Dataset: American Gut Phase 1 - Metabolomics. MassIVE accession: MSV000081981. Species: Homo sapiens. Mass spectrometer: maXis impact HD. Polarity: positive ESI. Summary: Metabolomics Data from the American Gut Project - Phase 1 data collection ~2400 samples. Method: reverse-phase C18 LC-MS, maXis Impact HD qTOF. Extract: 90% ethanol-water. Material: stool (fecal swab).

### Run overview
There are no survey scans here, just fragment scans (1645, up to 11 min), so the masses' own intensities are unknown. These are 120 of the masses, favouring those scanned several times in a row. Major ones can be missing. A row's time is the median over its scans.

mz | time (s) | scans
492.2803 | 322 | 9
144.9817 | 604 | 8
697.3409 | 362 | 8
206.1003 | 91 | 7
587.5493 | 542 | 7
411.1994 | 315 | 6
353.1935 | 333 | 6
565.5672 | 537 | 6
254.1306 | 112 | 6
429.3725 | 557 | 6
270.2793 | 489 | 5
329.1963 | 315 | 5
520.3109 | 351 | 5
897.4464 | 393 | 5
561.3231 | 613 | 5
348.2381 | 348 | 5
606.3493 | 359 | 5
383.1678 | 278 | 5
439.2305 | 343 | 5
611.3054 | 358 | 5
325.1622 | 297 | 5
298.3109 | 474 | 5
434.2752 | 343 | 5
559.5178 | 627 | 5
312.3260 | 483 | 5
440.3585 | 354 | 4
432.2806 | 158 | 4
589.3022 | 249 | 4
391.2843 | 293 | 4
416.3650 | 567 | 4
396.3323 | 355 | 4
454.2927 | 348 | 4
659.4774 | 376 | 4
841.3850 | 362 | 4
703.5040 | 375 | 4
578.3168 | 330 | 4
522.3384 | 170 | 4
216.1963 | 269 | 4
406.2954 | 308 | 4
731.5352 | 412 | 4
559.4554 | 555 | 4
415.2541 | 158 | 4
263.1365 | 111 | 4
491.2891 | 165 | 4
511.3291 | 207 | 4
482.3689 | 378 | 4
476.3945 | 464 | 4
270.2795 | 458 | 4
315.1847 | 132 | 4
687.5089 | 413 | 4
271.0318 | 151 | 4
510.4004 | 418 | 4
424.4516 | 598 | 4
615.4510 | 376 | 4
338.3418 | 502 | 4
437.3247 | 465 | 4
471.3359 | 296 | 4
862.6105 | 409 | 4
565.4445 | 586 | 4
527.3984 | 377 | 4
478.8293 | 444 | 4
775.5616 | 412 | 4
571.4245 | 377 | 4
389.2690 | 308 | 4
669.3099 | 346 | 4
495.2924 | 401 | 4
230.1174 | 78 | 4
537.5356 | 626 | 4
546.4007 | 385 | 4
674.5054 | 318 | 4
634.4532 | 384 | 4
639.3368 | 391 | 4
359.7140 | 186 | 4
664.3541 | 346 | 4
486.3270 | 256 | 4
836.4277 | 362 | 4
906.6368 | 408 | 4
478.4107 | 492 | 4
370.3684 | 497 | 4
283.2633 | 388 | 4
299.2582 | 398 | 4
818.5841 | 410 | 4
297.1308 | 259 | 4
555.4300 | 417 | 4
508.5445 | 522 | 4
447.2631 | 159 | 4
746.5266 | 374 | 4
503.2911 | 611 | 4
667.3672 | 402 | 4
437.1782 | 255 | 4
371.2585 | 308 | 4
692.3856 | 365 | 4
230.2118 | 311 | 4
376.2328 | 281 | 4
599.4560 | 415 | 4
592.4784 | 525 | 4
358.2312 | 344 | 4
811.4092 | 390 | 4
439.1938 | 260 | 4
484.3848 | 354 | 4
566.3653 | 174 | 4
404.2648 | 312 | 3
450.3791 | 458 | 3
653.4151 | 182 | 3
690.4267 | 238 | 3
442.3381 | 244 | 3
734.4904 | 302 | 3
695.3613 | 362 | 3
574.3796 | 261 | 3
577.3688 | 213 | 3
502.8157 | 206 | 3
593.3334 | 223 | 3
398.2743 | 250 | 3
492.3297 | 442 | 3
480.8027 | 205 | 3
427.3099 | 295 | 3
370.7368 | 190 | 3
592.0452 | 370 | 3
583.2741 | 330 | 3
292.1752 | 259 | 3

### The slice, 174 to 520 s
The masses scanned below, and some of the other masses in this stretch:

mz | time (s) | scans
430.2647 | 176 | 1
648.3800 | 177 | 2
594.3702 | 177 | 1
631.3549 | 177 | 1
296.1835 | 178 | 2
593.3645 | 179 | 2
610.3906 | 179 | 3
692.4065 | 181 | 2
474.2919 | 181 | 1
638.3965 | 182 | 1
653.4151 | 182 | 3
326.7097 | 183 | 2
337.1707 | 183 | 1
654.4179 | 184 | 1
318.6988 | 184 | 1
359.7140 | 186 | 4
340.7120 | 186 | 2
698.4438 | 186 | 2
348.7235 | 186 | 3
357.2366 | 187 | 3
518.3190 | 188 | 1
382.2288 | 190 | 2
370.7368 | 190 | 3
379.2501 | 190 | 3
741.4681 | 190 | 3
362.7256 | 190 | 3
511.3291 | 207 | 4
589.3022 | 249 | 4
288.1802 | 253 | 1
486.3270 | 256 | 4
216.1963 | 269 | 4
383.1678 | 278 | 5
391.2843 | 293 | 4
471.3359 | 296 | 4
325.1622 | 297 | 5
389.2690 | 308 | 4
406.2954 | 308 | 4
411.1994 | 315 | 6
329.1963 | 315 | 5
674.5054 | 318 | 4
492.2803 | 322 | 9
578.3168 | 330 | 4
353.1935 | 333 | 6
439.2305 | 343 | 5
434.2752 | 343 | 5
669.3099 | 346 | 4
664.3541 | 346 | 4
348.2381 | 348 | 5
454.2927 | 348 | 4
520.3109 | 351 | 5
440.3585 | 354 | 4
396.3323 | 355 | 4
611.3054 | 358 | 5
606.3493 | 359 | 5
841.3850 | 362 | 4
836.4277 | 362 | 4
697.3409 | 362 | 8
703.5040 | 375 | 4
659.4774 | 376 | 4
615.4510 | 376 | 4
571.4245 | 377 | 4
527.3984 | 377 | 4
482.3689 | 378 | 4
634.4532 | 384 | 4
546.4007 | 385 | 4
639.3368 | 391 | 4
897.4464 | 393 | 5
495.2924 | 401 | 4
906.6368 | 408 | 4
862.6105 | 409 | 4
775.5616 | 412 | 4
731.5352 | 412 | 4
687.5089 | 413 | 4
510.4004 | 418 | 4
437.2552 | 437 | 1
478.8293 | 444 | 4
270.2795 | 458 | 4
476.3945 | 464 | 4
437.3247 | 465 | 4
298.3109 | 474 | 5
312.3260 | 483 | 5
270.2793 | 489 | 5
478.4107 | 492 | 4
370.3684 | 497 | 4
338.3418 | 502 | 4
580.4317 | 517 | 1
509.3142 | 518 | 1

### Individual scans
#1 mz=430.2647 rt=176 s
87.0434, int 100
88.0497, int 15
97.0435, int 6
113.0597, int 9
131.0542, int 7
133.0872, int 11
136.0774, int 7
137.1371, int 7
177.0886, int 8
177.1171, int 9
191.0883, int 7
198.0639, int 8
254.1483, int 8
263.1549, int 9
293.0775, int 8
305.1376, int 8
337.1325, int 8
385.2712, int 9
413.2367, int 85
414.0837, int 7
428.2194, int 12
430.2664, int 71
Mass differences fit NH3 to 413.2367. Ion C18H40NO10+, likely [M+NH4]+ of C18H36O10; structure open. A better scan would help confirm this.
Candidates for C18H36O10 [M+NH4]+, with the chance of each: CC(=O)OCCOCCOCCOCCOCCOCCOCCOCCO (in silico), p=16%; other, p=84%

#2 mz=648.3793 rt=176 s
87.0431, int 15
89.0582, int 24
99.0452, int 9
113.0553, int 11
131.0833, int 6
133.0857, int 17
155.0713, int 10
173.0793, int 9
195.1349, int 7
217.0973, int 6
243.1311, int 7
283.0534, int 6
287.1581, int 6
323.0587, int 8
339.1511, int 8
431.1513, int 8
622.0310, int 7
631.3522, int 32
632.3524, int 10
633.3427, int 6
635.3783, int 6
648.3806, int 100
Mass differences fit NH3 to 631.3522. Composition C28H58NO15+; not identified further. A better scan would help confirm this.

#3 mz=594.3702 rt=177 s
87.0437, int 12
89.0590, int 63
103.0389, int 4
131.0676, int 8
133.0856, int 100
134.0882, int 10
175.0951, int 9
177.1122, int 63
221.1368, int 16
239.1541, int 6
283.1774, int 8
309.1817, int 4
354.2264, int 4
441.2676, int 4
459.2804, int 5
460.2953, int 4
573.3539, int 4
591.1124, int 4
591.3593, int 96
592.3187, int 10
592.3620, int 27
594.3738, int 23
Ion C25H56NO14+, likely [M+NH4]+ of C25H52O14; structure open. Class: Organooxygen compounds.
Candidates for C25H52O14 [M+NH4]+, with the chance of each: OCCOCCOCCOCCOCCOCCOCCOCCOCCOCCOCCOCCOCO (in silico), p=8%; OCCOCCOCCOCCOCCOCCOCCOCCOCCOCCOCCOCC(O)CO (in silico), p=5%; other, p=87%

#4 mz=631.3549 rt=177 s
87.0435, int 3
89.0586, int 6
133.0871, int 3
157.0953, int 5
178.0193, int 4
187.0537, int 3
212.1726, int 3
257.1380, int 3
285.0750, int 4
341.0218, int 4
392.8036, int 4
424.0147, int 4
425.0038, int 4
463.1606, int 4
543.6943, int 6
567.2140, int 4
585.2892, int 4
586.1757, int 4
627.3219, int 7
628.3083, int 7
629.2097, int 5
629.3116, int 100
Ion formula probably C28H55O15+. A better scan would help confirm this. Some main peaks are unassigned, so the spectrum may be mixed.

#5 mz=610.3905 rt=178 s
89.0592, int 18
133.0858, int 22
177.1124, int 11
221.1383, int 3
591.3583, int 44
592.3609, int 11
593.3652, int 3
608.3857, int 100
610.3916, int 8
Low-mass fragments fit 133.0858 C6H13O3+, 89.0592 C4H9O2+. Commonly read as 133.0858 (polyethylene glycol unit), 89.0592 (polyethylene glycol unit), though other structures fit.

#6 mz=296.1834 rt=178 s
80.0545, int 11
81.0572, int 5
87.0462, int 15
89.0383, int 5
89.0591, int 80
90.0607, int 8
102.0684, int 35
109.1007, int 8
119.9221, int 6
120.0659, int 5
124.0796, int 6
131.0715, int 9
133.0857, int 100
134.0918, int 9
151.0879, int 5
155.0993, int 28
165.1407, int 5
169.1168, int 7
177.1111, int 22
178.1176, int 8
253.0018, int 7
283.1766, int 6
Low-mass fragments fit 109.1007 C8H13+, 89.0591 C4H9O2+, 89.0383 C7H5+. Commonly read as 89.0591 (polyethylene glycol unit), though other structures fit.

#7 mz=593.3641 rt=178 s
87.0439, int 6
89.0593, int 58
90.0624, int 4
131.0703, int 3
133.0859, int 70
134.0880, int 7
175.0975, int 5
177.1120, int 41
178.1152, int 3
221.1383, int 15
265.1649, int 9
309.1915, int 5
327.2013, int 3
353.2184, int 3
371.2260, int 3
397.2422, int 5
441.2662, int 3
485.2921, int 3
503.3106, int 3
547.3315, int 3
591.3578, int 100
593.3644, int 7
Low-mass fragments fit 133.0859 C6H13O3+, 89.0593 C4H9O2+, 87.0439 C4H7O2+. Commonly read as 133.0859 (polyethylene glycol unit), 89.0593 (polyethylene glycol unit), though other structures fit.

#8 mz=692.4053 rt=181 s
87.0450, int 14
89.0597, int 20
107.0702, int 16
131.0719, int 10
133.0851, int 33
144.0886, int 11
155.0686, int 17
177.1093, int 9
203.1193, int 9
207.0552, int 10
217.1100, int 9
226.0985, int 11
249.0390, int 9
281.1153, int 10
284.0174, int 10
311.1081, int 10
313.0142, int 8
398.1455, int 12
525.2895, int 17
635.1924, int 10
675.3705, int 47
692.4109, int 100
Low-mass fragments fit 107.0702 C4H11O3+, 89.0597 C4H9O2+. Commonly read as 89.0597 (polyethylene glycol unit), though other structures fit.

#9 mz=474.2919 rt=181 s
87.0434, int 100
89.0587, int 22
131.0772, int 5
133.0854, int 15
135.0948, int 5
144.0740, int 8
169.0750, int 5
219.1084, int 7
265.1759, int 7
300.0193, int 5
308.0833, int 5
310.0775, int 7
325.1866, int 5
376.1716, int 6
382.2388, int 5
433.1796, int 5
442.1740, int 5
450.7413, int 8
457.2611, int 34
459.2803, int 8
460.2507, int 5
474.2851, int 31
Ion C20H44NO11+, likely [M+NH4]+ of C20H40O11; structure open. Class: Organooxygen compounds. A better scan would help confirm this.
Candidates for C20H40O11 [M+NH4]+, with the chance of each: CC(=O)OCCOCCOCCOCCOCCOCCOCCOCCOCCO (in silico), p=18%; other, p=82%

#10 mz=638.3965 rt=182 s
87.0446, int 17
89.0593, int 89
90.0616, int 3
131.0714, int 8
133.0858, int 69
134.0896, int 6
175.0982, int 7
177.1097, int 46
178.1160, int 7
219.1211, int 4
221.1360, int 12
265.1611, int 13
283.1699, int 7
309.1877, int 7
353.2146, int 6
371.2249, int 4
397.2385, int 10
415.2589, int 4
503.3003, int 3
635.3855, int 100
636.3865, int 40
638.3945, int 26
Ion C27H60NO15+, likely [M+NH4]+ of C27H56O15; structure open.

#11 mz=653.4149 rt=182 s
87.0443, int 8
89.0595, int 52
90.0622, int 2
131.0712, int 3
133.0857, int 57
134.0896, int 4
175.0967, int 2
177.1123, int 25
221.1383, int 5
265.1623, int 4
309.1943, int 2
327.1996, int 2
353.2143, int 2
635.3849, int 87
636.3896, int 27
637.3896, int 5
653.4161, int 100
Low-mass fragments fit 89.0595 C4H9O2+, 87.0443 C4H7O2+. Commonly read as 89.0595 (polyethylene glycol unit), though other structures fit.

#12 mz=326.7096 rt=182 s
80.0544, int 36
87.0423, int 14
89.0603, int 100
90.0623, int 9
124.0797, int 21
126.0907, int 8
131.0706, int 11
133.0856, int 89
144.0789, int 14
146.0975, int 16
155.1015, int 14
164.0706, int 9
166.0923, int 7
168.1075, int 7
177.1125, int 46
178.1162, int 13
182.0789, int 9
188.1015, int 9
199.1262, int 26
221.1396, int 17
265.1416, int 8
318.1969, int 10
Low-mass fragments fit 89.0603 C4H9O2+. Commonly read as 89.0603 (polyethylene glycol unit), though other structures fit.

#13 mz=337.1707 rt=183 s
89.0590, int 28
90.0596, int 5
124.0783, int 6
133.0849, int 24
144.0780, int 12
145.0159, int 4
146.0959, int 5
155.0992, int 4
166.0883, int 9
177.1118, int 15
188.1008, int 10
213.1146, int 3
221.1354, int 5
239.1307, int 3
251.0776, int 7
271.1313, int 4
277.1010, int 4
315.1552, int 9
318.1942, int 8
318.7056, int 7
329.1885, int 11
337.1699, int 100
Low-mass fragments fit 146.0959 C10H12N+, 89.0590 C4H9O2+. Commonly read as 89.0590 (polyethylene glycol unit), though other structures fit.

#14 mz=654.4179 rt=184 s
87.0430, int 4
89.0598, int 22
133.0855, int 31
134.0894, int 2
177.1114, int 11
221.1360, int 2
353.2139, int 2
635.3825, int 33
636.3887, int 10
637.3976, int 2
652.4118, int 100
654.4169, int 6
[M+NH4]+ of C28H58O15; a weak lead is HO-PEG14-OH, OCCOCCOCCOCCOCCOCCOCCOCCOCCOCCOCCOCCOCCOCCO or something close to it. What was isolated is the M+2 isotope of that ion.

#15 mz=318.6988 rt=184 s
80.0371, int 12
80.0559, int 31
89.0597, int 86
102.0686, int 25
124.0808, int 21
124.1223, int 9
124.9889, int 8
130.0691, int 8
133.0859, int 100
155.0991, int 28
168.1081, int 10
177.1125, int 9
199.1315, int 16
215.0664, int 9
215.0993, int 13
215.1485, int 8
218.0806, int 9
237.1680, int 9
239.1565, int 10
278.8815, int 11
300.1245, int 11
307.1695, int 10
Low-mass fragments fit 89.0597 C4H9O2+. Commonly read as 89.0597 (polyethylene glycol unit), though other structures fit.

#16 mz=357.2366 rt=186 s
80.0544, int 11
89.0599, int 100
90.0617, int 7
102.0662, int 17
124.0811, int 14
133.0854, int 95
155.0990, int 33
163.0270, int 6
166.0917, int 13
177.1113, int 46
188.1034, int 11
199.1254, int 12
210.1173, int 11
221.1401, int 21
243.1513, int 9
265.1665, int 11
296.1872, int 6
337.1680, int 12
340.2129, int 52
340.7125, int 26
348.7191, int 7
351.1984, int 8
Low-mass fragments fit 89.0599 C4H9O2+. Commonly read as 89.0599 (polyethylene glycol unit), though other structures fit. Formula candidates: C18H33N2O5+ 0.51. The first would be C18H32N2O5 as [M+H]+.

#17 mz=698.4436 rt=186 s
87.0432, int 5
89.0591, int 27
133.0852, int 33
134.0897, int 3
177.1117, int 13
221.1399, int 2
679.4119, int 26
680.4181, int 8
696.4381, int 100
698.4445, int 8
Tentatively HO-PEG15-OH, OCCOCCOCCOCCOCCOCCOCCOCCOCCOCCOCCOCCOCCOCCOCCO (C30H62O16, [M+NH4]+). What was isolated is the M+2 isotope of that ion.

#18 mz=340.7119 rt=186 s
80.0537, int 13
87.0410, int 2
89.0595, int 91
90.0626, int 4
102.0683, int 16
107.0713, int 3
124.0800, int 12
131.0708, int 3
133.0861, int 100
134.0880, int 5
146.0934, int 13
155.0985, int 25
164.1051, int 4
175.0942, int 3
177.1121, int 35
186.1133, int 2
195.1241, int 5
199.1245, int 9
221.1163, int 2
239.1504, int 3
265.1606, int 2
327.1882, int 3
Low-mass fragments fit 133.0861 C6H13O3+, 89.0595 C4H9O2+. Commonly read as 133.0861 (polyethylene glycol unit), 89.0595 (polyethylene glycol unit), though other structures fit.

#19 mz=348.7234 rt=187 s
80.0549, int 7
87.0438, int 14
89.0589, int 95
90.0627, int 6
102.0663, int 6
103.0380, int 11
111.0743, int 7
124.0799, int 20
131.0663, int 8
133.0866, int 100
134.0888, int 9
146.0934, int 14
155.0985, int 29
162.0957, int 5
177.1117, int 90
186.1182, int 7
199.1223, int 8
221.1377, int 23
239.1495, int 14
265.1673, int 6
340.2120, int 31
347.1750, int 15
Low-mass fragments fit 133.0866 C6H13O3+, 103.0380 C4H7O3+, 89.0589 C4H9O2+, 87.0438 C4H7O2+. Commonly read as 133.0866 (polyethylene glycol unit), 89.0589 (polyethylene glycol unit), though other structures fit.

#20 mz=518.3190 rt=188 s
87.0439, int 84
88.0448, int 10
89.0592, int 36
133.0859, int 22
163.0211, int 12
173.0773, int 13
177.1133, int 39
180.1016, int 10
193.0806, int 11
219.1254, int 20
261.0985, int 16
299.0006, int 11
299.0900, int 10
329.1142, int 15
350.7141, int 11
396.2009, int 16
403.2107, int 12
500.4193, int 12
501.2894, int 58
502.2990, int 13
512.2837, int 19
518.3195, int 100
Mass differences fit NH3 to 501.2894. Ion formula probably C22H48NO12+. A better scan would help confirm this.

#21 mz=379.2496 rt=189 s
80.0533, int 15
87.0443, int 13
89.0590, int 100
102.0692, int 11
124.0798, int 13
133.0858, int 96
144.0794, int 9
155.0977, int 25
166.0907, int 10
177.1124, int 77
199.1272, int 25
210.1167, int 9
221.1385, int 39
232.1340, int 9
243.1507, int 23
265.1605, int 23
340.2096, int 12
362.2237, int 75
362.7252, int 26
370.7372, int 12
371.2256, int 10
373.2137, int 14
Ion formula probably C22H35O5+. A better scan would help confirm this.

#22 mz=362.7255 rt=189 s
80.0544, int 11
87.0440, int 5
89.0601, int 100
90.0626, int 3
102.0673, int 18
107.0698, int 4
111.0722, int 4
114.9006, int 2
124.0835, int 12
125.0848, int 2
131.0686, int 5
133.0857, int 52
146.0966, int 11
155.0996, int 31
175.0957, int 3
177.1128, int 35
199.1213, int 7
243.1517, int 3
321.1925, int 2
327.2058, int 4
Low-mass fragments fit 146.0966 C10H12N+, 89.0601 C4H9O2+, 87.0440 C4H7O2+. Commonly read as 89.0601 (polyethylene glycol unit), though other structures fit.

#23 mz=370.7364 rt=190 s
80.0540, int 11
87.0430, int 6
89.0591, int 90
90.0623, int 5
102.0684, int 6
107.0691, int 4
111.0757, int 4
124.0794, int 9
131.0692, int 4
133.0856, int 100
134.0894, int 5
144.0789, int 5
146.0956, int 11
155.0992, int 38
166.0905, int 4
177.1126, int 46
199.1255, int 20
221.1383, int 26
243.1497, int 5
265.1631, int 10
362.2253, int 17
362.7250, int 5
Low-mass fragments fit 146.0956 C10H12N+, 89.0591 C4H9O2+, 87.0430 C4H7O2+. Commonly read as 89.0591 (polyethylene glycol unit), though other structures fit.

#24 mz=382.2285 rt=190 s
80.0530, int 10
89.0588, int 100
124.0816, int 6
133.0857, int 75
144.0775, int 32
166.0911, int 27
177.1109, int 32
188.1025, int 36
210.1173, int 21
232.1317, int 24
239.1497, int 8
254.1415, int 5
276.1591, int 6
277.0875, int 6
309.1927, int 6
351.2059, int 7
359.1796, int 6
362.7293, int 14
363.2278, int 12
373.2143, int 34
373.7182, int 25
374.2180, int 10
Low-mass fragments fit 89.0588 C4H9O2+. Commonly read as 89.0588 (polyethylene glycol unit), though other structures fit.

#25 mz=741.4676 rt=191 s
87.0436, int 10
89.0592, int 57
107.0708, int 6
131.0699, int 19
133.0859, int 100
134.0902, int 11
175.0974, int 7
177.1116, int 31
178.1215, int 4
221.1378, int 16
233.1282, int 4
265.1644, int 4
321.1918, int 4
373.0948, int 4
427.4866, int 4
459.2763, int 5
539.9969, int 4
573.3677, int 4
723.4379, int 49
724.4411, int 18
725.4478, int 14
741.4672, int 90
Low-mass fragments fit 133.0859 C6H13O3+, 107.0708 C4H11O3+, 89.0592 C4H9O2+, 87.0436 C4H7O2+. Commonly read as 133.0859 (polyethylene glycol unit), 89.0592 (polyethylene glycol unit), though other structures fit.

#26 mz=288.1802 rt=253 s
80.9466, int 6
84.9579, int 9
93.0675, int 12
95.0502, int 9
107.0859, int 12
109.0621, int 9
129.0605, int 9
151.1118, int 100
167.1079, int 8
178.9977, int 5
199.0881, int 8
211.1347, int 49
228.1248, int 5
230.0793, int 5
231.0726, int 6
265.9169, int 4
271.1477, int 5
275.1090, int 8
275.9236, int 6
Ion formula probably C14H26NO5+.
Candidates for C14H22O5 [M+NH4]+, with the chance of each: CC(=O)OC1CCC2(C)OC(=O)CCC2OC1(C)C, p=4%; CC(=O)OCC1(C)OC2CC1CCC2(C)OC(C)=O, p=4%; CC(=O)OCC1CC2COCC2CC1COC(C)=O, p=3%; other, p=89%

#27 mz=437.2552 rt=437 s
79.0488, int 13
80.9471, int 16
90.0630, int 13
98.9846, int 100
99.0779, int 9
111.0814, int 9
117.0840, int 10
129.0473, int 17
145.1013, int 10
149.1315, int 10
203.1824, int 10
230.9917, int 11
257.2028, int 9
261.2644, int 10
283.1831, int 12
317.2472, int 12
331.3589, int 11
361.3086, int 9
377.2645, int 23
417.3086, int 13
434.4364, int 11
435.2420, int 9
Low-mass fragments fit 149.1315 C11H17+, 145.1013 C11H13+.

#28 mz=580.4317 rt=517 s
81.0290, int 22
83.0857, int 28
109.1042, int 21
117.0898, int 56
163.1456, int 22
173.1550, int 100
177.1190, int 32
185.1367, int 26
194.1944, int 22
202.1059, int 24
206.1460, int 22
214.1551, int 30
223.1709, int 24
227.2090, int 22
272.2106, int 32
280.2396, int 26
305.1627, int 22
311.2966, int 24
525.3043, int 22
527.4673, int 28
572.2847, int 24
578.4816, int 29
Low-mass fragments fit 83.0857 C6H11+.

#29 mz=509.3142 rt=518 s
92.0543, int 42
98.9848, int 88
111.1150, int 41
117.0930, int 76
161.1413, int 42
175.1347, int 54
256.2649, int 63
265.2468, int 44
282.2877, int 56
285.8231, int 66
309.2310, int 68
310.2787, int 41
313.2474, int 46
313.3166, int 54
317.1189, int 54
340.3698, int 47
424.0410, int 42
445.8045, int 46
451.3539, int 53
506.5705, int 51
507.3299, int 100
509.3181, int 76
Ion formula probably C30H47NaO3P+. Another ion of the same compound would help confirm this.

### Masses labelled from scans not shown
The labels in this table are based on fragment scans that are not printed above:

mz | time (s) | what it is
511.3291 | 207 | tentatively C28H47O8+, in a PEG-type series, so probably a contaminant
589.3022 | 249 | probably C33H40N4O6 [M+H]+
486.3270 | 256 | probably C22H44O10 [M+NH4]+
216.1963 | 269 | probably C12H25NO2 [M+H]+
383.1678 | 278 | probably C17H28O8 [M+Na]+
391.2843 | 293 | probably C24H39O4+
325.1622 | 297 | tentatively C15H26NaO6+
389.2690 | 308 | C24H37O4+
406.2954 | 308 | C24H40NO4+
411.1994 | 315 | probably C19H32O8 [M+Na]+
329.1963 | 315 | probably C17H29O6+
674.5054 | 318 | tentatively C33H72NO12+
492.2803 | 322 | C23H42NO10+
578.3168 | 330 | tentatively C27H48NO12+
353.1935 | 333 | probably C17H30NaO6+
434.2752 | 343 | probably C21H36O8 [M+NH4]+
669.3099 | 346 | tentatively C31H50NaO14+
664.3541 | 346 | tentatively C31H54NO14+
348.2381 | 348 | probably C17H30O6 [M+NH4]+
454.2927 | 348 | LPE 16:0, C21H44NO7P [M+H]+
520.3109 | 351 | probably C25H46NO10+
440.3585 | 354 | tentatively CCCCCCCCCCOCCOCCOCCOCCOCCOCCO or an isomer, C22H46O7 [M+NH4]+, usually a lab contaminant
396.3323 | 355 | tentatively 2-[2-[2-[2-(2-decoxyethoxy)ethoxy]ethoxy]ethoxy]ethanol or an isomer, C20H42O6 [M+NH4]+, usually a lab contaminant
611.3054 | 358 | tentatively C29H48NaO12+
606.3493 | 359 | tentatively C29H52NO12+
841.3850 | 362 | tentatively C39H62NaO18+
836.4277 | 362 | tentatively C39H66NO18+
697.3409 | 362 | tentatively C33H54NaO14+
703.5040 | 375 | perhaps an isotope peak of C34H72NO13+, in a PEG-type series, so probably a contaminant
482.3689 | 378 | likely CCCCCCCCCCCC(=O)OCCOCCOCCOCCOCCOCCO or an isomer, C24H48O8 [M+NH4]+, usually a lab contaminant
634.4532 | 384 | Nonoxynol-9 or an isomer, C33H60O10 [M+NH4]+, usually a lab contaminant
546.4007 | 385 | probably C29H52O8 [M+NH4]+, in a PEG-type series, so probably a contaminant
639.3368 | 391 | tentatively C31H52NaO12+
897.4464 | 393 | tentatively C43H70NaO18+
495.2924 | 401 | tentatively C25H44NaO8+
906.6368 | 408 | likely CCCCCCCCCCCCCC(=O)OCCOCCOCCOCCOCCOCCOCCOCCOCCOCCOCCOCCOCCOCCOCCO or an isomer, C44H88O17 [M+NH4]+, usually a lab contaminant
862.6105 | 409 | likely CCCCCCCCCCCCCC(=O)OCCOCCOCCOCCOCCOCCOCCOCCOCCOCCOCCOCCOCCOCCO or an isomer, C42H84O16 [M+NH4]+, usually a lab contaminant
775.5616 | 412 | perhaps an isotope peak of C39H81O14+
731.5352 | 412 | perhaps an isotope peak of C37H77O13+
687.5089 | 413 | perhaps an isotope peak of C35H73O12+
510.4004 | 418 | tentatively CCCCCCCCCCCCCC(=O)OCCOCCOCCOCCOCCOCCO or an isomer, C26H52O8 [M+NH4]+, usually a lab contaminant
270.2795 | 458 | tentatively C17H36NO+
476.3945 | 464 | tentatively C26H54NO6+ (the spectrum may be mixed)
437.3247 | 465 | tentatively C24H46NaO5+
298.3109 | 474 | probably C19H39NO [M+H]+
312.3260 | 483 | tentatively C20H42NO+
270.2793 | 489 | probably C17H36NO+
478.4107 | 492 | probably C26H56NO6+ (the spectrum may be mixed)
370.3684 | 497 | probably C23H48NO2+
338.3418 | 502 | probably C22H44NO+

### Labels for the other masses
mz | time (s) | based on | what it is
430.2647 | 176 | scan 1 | probably C18H36O10 [M+NH4]+, in a PEG-type series, so probably a contaminant
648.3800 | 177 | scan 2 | probably C28H58NO15+, in a PEG-type series, so probably a contaminant
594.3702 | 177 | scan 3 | probably C25H52O14 [M+NH4]+
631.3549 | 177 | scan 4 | tentatively C28H55O15+ (the spectrum may be mixed)
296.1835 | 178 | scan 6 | unknown
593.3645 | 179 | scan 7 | unknown
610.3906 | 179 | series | likely an ethoxylated polymer, one of a series 44.026 Da apart in neutral mass
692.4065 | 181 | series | likely an ethoxylated polymer, one of a series 44.026 Da apart in neutral mass
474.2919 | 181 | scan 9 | probably C20H40O11 [M+NH4]+, in a PEG-type series, so probably a contaminant
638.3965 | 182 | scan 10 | probably C27H56O15 [M+NH4]+
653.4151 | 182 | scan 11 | unknown
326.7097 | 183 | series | likely an ethoxylated polymer, one of a series 44.026 Da apart in neutral mass
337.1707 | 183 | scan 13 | unknown
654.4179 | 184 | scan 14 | perhaps an isotope peak of C28H62NO15+, in a PEG-type series, so probably a contaminant
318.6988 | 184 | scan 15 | unknown
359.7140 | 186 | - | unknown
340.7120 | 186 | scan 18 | unknown
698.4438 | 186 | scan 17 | perhaps an isotope peak of C30H66NO16+, in a PEG-type series, so probably a contaminant
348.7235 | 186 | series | likely an ethoxylated polymer, one of a series 44.026 Da apart in neutral mass
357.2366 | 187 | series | likely an ethoxylated polymer, one of a series 44.026 Da apart in neutral mass
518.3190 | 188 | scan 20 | tentatively C22H48NO12+, in a PEG-type series, so probably a contaminant
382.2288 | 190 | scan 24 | unknown
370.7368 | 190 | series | likely an ethoxylated polymer, one of a series 44.026 Da apart in neutral mass
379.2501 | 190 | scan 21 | tentatively C22H35O5+, in a PEG-type series, so probably a contaminant
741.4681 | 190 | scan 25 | unknown
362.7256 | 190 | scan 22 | unknown
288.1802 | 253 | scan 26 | tentatively C14H26NO5+
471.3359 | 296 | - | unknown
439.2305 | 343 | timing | probably [M+Na]+ of the molecule that gives 434.2752 (C21H36O8)
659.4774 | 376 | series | likely an ethoxylated polymer, one of a series 44.026 Da apart in neutral mass
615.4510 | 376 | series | likely an ethoxylated polymer, one of a series 44.026 Da apart in neutral mass
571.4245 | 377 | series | likely an ethoxylated polymer, one of a series 44.026 Da apart in neutral mass
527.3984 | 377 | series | likely an ethoxylated polymer, one of a series 44.026 Da apart in neutral mass
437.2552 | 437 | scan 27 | unknown
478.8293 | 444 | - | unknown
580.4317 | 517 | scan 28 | unknown
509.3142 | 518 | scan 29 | tentatively C30H47NaO3P+

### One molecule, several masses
- At 343 s, 2 masses probably come from one molecule, C21H36O8: 434.2752 [M+NH4]+ and 439.2305 [M+Na]+.